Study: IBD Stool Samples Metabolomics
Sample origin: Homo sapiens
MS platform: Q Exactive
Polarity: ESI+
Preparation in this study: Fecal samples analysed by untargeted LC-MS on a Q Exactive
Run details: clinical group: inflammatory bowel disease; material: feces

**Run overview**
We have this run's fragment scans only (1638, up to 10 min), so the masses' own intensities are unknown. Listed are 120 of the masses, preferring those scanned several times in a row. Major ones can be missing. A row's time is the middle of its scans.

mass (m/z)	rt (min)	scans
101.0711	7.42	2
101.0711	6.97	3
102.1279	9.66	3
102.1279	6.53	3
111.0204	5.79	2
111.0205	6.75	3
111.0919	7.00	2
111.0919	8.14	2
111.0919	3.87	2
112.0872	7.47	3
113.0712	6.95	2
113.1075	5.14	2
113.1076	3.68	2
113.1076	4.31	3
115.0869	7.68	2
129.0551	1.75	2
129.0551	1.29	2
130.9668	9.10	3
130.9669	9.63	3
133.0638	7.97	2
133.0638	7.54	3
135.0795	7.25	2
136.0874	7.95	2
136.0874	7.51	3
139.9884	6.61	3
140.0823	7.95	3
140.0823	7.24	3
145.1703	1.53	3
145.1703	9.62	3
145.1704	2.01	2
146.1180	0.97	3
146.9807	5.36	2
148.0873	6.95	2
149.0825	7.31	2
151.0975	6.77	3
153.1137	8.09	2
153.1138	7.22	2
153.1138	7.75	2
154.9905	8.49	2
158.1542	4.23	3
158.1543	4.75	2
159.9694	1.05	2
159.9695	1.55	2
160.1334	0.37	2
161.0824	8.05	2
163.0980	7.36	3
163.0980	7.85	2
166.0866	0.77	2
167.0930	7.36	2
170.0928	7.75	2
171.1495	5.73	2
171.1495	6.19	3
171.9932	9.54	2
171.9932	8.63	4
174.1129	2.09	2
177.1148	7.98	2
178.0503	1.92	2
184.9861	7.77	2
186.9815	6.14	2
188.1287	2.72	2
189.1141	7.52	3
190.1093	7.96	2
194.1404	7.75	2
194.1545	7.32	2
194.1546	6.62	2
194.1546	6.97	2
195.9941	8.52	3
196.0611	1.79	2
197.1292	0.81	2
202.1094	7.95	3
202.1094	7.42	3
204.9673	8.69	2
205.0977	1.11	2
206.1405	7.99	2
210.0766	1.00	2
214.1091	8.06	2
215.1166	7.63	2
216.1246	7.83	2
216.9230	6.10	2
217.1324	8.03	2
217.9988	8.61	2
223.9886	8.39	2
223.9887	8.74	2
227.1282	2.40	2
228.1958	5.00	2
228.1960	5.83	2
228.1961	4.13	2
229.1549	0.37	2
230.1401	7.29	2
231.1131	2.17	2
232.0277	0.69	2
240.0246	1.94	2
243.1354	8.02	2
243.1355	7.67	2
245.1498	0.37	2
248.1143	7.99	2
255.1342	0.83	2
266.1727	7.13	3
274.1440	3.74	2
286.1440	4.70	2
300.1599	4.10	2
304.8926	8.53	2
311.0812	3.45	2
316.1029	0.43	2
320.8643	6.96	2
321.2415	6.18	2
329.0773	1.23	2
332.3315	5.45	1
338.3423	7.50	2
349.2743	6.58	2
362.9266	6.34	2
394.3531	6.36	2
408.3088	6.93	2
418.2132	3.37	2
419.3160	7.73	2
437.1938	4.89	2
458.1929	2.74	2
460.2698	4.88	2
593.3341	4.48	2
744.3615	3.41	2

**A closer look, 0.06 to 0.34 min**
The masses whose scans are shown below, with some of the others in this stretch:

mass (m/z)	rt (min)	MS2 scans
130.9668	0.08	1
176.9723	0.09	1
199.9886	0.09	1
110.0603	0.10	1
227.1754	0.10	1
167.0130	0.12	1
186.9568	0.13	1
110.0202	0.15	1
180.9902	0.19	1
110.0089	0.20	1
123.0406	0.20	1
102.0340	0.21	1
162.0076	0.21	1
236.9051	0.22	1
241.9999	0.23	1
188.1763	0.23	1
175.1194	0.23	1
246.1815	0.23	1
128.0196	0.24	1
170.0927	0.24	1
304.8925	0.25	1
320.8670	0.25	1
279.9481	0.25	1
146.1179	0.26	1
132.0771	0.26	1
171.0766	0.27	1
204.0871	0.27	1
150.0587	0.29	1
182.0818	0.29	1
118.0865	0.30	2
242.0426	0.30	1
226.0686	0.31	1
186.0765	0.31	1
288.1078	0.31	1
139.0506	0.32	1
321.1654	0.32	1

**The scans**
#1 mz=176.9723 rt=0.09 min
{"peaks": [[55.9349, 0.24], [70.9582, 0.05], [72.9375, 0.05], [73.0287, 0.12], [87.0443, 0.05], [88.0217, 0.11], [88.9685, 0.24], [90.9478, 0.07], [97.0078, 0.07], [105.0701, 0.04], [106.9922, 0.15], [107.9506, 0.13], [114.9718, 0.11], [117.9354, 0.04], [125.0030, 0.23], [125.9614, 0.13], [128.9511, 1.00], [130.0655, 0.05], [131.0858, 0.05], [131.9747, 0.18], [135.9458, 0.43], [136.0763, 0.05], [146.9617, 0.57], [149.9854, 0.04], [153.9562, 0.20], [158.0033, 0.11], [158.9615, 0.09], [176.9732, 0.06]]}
Reads as inorganic or metal-containing ion.

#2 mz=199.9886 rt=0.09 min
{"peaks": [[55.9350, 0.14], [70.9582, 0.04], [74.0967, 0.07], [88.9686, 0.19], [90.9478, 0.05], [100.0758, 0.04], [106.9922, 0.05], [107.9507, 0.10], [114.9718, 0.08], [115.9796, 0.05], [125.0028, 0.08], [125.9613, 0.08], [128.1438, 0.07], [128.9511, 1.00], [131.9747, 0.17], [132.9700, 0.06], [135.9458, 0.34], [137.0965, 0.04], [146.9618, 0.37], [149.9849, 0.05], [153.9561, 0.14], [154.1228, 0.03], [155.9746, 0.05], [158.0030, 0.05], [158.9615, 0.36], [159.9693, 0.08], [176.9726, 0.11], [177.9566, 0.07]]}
Reads as inorganic or metal-containing ion.

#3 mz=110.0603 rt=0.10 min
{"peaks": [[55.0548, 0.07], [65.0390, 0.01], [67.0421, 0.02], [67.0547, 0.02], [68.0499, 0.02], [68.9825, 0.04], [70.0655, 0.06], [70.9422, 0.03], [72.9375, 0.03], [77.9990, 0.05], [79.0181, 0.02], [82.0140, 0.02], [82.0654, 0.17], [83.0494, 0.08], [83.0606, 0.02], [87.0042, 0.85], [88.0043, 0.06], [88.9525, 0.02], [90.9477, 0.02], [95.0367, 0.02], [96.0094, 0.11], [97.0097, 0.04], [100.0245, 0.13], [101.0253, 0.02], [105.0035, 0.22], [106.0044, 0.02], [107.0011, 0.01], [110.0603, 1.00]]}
Tentative composition C6H8NO+. This scan alone may not settle the call. Some main peaks are unassigned, so the spectrum may be mixed.

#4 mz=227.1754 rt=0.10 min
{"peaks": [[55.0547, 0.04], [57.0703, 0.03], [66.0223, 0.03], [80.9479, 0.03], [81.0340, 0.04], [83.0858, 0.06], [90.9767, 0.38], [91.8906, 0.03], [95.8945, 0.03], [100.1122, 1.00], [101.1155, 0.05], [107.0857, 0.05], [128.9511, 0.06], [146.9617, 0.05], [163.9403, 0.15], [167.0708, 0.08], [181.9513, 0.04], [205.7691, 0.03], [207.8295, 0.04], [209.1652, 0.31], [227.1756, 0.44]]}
Tentative composition C12H23N2O2+.
Candidates for C12H22N2O2 [M+H]+, with the chance of each:
- 1,8-diazacyclotetradecane-2,7-dione, O=C1CCCCC(=O)NCCCCCCN1, p=0.24
- other, p=0.76
Assigned peaks:
- 83.0858 = C6H11+
- 100.1122 = C6H14N+
- 107.0857 = C8H11+
- 209.1652 = C12H21N2O+
- 227.1756 = precursor

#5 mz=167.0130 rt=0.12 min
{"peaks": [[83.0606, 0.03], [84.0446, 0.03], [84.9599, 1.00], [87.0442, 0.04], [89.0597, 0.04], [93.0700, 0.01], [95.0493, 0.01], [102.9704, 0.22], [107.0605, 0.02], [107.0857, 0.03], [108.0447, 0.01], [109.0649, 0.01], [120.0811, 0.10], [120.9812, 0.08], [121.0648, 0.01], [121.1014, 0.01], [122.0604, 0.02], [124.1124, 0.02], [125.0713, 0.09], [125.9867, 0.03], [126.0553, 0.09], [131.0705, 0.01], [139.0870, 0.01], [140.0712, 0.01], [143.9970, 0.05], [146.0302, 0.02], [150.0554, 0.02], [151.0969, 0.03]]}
Likely calcium adduct ion: CaC5H7N2O2+.

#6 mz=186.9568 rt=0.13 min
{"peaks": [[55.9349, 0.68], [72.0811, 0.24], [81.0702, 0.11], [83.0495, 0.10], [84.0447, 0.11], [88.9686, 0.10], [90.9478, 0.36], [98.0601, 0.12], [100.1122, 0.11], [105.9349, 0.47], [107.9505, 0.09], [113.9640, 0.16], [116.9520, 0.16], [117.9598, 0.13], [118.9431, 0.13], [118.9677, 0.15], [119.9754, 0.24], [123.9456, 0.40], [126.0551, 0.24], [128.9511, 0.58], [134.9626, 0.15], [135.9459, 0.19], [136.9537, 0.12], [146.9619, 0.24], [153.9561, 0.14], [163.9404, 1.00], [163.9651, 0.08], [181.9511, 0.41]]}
Reads as inorganic or metal-containing ion.

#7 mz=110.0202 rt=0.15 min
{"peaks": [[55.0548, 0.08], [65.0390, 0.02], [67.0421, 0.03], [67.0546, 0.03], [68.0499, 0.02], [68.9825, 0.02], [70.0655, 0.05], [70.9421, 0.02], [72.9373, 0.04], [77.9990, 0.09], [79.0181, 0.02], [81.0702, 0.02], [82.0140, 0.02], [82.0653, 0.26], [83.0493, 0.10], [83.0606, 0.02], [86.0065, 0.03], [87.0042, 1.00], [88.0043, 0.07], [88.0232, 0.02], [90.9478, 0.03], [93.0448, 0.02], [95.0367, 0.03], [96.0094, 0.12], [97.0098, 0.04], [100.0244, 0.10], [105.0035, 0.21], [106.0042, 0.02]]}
Reads as inorganic or metal-containing ion.

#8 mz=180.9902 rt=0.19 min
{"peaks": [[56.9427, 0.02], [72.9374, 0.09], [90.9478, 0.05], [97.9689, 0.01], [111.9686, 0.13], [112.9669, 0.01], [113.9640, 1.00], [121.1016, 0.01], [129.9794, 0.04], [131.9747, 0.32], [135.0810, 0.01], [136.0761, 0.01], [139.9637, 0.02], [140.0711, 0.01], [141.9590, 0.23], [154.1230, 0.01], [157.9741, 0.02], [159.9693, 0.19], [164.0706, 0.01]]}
Reads as inorganic or metal-containing ion.

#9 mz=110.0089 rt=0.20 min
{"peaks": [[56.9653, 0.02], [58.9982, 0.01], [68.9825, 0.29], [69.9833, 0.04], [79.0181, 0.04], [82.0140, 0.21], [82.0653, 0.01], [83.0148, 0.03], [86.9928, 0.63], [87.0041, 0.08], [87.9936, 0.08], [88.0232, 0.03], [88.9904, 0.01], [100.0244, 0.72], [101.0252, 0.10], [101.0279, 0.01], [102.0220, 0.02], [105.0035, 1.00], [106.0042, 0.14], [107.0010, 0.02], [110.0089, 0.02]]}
Likely magnesium adduct ion: MgC3H4NO2+.

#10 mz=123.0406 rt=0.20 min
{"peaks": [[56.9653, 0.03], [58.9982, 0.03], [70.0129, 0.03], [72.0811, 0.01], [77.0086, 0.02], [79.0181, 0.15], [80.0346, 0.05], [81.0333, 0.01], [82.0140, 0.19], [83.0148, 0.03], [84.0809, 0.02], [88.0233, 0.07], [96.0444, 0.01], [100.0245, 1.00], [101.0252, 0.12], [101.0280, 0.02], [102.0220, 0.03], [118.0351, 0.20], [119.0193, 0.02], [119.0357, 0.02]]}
Likely magnesium adduct ion: MgC4H7N2O+. This scan alone may not settle the call.

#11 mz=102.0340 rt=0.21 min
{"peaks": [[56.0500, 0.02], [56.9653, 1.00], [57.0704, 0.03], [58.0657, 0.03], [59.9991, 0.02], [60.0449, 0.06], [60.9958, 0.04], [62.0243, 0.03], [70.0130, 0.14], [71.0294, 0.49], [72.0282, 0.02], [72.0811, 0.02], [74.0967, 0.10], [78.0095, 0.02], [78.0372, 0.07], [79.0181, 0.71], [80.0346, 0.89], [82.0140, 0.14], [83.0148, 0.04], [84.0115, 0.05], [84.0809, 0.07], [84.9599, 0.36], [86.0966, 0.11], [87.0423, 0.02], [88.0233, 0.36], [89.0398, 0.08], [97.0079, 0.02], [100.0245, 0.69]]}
Not annotated.

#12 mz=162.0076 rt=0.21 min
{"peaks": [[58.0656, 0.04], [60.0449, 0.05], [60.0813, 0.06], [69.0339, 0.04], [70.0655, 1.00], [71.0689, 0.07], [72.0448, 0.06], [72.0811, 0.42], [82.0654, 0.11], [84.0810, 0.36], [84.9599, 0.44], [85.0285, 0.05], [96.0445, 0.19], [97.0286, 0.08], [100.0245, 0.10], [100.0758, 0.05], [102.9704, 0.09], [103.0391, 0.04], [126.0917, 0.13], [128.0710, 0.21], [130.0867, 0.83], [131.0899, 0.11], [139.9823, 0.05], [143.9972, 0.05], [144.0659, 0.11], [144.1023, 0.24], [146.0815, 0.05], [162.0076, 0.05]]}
Likely magnesium adduct ion: MgC3H8NO3S+. This scan alone may not settle the call.

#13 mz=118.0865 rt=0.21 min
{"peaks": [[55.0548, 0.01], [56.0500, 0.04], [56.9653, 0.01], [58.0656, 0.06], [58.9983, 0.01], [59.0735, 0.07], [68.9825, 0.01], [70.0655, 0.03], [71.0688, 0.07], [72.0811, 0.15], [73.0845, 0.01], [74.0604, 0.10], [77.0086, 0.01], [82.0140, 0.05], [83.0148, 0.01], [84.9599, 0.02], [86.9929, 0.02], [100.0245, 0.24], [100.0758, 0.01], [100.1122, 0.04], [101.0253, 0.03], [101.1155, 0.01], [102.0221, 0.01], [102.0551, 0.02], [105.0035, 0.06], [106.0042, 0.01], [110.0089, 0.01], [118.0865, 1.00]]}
The ion is C5H12NO2+.

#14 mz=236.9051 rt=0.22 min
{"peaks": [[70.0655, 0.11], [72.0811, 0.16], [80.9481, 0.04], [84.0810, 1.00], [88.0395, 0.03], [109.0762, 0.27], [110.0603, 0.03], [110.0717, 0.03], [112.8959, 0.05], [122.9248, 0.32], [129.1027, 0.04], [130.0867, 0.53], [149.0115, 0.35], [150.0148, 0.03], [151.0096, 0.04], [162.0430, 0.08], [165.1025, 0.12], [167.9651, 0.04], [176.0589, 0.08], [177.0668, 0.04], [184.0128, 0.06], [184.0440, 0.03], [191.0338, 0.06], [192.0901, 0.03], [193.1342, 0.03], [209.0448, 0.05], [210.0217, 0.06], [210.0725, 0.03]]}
No confident match or formula.

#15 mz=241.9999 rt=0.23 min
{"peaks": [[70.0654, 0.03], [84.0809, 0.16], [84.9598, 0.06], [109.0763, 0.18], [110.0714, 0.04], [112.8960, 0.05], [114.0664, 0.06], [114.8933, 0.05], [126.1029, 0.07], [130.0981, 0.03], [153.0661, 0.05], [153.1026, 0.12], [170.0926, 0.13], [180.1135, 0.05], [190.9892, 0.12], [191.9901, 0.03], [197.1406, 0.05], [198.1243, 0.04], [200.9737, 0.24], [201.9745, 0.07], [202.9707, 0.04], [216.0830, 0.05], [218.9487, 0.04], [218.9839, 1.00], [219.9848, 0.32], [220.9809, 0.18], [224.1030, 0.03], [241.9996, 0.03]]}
Reads as inorganic or metal-containing ion. This scan alone may not settle the call.

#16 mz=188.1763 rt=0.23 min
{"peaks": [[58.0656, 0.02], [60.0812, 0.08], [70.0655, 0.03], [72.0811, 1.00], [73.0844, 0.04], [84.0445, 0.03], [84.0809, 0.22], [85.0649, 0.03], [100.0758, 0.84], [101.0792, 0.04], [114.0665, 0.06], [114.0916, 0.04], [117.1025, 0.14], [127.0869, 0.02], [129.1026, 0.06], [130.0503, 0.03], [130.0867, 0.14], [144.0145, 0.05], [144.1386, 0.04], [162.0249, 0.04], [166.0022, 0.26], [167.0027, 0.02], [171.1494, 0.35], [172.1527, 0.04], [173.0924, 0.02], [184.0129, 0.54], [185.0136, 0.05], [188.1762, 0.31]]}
Tentatively N1-Acetylspermidine, CC(=O)NCCCNCCCCN (C9H21N3O, [M+H]+).
Candidates for C9H21N3O [M+H]+, with the chance of each:
- N1-Acetylspermidine, CC(=O)NCCCNCCCCN, p=0.64
- N8-Acetylspermidine, CC(=O)NCCCCNCCCN, p=0.05
- other, p=0.31
Assigned peaks:
- 60.0812 = C3H10N+
- 72.0811 = C4H10N+
- 84.0809 = C5H10N+
- 100.0758 = C5H10NO+
- 114.0916 = C6H12NO+
- 117.1025 = C5H13N2O+
- 129.1026 = C6H13N2O+
- 144.1386 = C8H18NO+
- 171.1494 = C9H19N2O+
- 188.1762 = precursor

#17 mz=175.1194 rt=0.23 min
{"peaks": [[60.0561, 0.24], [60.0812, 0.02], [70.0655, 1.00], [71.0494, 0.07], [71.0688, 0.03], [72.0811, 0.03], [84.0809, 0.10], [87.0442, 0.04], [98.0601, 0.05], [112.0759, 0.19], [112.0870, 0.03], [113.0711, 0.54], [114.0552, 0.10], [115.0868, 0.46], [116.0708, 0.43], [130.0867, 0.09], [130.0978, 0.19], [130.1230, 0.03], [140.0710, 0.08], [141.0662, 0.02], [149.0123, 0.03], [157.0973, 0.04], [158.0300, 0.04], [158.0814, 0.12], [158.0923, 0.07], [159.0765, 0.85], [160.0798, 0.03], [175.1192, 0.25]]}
[M+H]+ of C6H14N4O2, probably Arginine, NC(N)=NCCCC(N)C(=O)O.
Candidates for C6H14N4O2 [M+H]+, with the chance of each:
- Arginine, NC(N)=NCCCC(N)C(=O)O, p=0.90
- other, p=0.10
Assigned peaks:
- 70.0655 = C4H8N+
- 71.0494 = C4H7O+
- 84.0809 = C5H10N+
- 98.0601 = C5H8NO+
- 113.0711 = C5H9N2O+
- 114.0552 = C5H8NO2+
- 115.0868 = C5H11N2O+
- 116.0708 = C5H10NO2+ (*CCCC(N)C(=O)O)
- 130.0978 = C5H12N3O+
- 158.0923 = C6H12N3O2+
- 175.1192 = precursor

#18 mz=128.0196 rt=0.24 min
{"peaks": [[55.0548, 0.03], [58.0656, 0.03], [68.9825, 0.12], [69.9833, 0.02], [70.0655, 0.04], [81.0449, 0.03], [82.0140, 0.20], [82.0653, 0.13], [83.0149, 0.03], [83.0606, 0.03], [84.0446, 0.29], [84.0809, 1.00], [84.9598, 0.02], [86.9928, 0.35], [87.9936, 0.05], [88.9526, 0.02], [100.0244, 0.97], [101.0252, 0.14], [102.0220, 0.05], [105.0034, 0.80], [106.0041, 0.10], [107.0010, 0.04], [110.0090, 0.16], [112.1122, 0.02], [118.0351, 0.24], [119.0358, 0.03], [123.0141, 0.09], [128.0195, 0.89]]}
Likely magnesium adduct ion: MgC3H6NO3+.

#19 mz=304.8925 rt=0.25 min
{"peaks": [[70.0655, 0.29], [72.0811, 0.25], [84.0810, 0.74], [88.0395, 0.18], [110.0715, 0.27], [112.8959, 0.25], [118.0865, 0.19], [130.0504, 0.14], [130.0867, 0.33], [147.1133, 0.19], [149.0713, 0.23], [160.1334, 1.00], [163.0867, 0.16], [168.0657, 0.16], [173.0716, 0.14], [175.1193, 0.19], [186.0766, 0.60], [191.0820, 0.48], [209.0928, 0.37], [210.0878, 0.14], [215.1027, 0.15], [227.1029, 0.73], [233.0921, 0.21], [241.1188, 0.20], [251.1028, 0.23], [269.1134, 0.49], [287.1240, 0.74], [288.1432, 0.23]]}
Reads as inorganic or metal-containing ion. This scan alone may not settle the call.

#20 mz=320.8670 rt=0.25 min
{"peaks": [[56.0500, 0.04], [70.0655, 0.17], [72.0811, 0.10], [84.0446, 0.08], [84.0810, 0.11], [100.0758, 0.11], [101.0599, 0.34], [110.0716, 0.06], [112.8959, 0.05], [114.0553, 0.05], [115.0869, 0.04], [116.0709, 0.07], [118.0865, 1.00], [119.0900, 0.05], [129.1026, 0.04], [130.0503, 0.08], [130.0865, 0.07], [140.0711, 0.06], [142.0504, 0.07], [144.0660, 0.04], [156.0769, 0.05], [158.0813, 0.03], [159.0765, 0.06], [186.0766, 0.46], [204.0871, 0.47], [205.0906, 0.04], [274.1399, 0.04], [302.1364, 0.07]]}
Reads as inorganic or metal-containing ion. This scan alone may not settle the call.

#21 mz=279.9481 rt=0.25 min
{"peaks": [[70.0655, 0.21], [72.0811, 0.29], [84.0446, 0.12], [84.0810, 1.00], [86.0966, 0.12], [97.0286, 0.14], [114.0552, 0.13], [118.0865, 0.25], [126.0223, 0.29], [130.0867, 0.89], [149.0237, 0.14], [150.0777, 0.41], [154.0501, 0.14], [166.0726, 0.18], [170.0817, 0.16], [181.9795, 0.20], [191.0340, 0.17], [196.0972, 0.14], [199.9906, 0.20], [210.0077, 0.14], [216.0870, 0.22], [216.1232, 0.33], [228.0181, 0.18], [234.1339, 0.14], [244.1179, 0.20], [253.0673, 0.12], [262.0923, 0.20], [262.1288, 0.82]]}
Losses from the precursor: SO3 to 199.9906. Fragments with one fitting formula: 72.0811 C4H10N+, 70.0655 C4H8N+. Often a marker: 70.0655 (proline immonium); isomers are possible.

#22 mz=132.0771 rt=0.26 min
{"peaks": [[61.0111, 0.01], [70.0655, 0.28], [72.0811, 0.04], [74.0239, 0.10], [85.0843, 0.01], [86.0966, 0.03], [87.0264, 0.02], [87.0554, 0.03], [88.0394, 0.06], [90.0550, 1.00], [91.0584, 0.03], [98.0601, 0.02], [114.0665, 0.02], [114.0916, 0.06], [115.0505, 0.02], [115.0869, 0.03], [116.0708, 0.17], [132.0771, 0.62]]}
[M+H]+ of C4H9N3O2, probably Creatine, CN(CC(=O)O)C(=N)N.
Candidates for C4H9N3O2 [M+H]+, with the chance of each:
- Creatine, CN(CC(=O)O)C(=N)N, p=0.87
- other, p=0.13
Assigned peaks:
- 74.0239 = C2H4NO2+
- 88.0394 = C3H6NO2+
- 90.0550 = C3H8NO2+
- 132.0771 = precursor

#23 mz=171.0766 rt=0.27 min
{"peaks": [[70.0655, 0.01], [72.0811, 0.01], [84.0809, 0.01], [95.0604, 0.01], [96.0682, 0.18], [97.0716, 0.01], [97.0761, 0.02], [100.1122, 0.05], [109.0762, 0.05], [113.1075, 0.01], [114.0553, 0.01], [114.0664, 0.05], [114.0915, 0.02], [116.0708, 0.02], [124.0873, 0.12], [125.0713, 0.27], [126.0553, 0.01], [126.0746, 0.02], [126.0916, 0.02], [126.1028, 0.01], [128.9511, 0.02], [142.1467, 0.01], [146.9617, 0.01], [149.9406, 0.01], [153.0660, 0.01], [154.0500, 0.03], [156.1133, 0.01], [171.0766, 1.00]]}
Tentatively 1-methyl-5-imidazolelactic acid, Cn1cncc1CC(O)C(=O)O (C7H10N2O3, [M+H]+).
Candidates for C7H10N2O3 [M+H]+, with the chance of each:
- 1-methyl-5-imidazolelactic acid, Cn1cncc1CC(O)C(=O)O, p=0.61
- other, p=0.39
Assigned peaks:
- 70.0655 = C4H8N+
- 84.0809 = C5H10N+
- 97.0761 = C5H9N2+
- 109.0762 = C6H9N2+
- 116.0708 = C5H10NO2+
- 125.0713 = C6H9N2O+
- 126.0553 = C6H8NO2+
- 154.0500 = C7H8NO3+
- 171.0766 = precursor

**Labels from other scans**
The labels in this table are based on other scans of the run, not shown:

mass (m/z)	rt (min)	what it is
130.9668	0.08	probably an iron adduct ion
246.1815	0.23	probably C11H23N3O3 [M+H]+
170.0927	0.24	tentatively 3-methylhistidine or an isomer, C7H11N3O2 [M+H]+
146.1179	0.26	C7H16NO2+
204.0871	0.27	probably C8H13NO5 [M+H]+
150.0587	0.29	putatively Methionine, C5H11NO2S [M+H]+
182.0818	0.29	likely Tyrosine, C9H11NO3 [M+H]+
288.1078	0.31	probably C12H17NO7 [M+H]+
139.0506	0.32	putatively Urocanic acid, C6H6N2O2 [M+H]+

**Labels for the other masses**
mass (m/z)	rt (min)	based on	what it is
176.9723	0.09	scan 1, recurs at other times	probably an inorganic or metal-containing ion (perhaps background, or a peak's tail)
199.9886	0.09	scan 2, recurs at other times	probably an inorganic or metal-containing ion (perhaps background, or a peak's tail)
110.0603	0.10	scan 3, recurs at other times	tentatively C6H8NO+ (the spectrum may be mixed) (perhaps background, or a peak's tail)
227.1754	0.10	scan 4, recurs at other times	tentatively C12H23N2O2+ (perhaps background, or a peak's tail)
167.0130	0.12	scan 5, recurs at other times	probably a calcium adduct ion (perhaps background, or a peak's tail)
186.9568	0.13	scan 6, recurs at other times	probably an inorganic or metal-containing ion (perhaps background, or a peak's tail)
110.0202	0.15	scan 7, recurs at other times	probably an inorganic or metal-containing ion (perhaps background, or a peak's tail)
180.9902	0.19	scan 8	probably an inorganic or metal-containing ion
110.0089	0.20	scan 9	probably a magnesium adduct ion
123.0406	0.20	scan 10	probably a magnesium adduct ion
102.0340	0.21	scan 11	unknown
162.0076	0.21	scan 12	probably a magnesium adduct ion
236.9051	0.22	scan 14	unknown
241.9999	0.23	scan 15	probably an inorganic or metal-containing ion
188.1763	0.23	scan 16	tentatively N1-Acetylspermidine, C9H21N3O [M+H]+
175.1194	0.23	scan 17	likely Arginine, C6H14N4O2 [M+H]+
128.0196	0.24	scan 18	probably a magnesium adduct ion
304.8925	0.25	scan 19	probably an inorganic or metal-containing ion
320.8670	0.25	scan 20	probably an inorganic or metal-containing ion
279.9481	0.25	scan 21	unknown
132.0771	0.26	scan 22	likely Creatine, C4H9N3O2 [M+H]+
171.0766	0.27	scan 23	tentatively 1-methyl-5-imidazolelactic acid, C7H10N2O3 [M+H]+
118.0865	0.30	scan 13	probably C5H12NO2+
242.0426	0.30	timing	probably [M+K]+ of the molecule that gives 204.0871 (C8H13NO5)
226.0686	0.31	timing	probably [M+Na]+ of the molecule that gives 204.0871 (C8H13NO5)
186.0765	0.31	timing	probably [M+H-H2O]+ of the molecule that gives 204.0871 (C8H13NO5)
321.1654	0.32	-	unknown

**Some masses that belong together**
- At 0.27 min, 4 masses probably come from one molecule, C8H13NO5: 204.0871 [M+H]+, 226.0686 [M+Na]+, 242.0426 [M+K]+ and 186.0765 [M+H-H2O]+.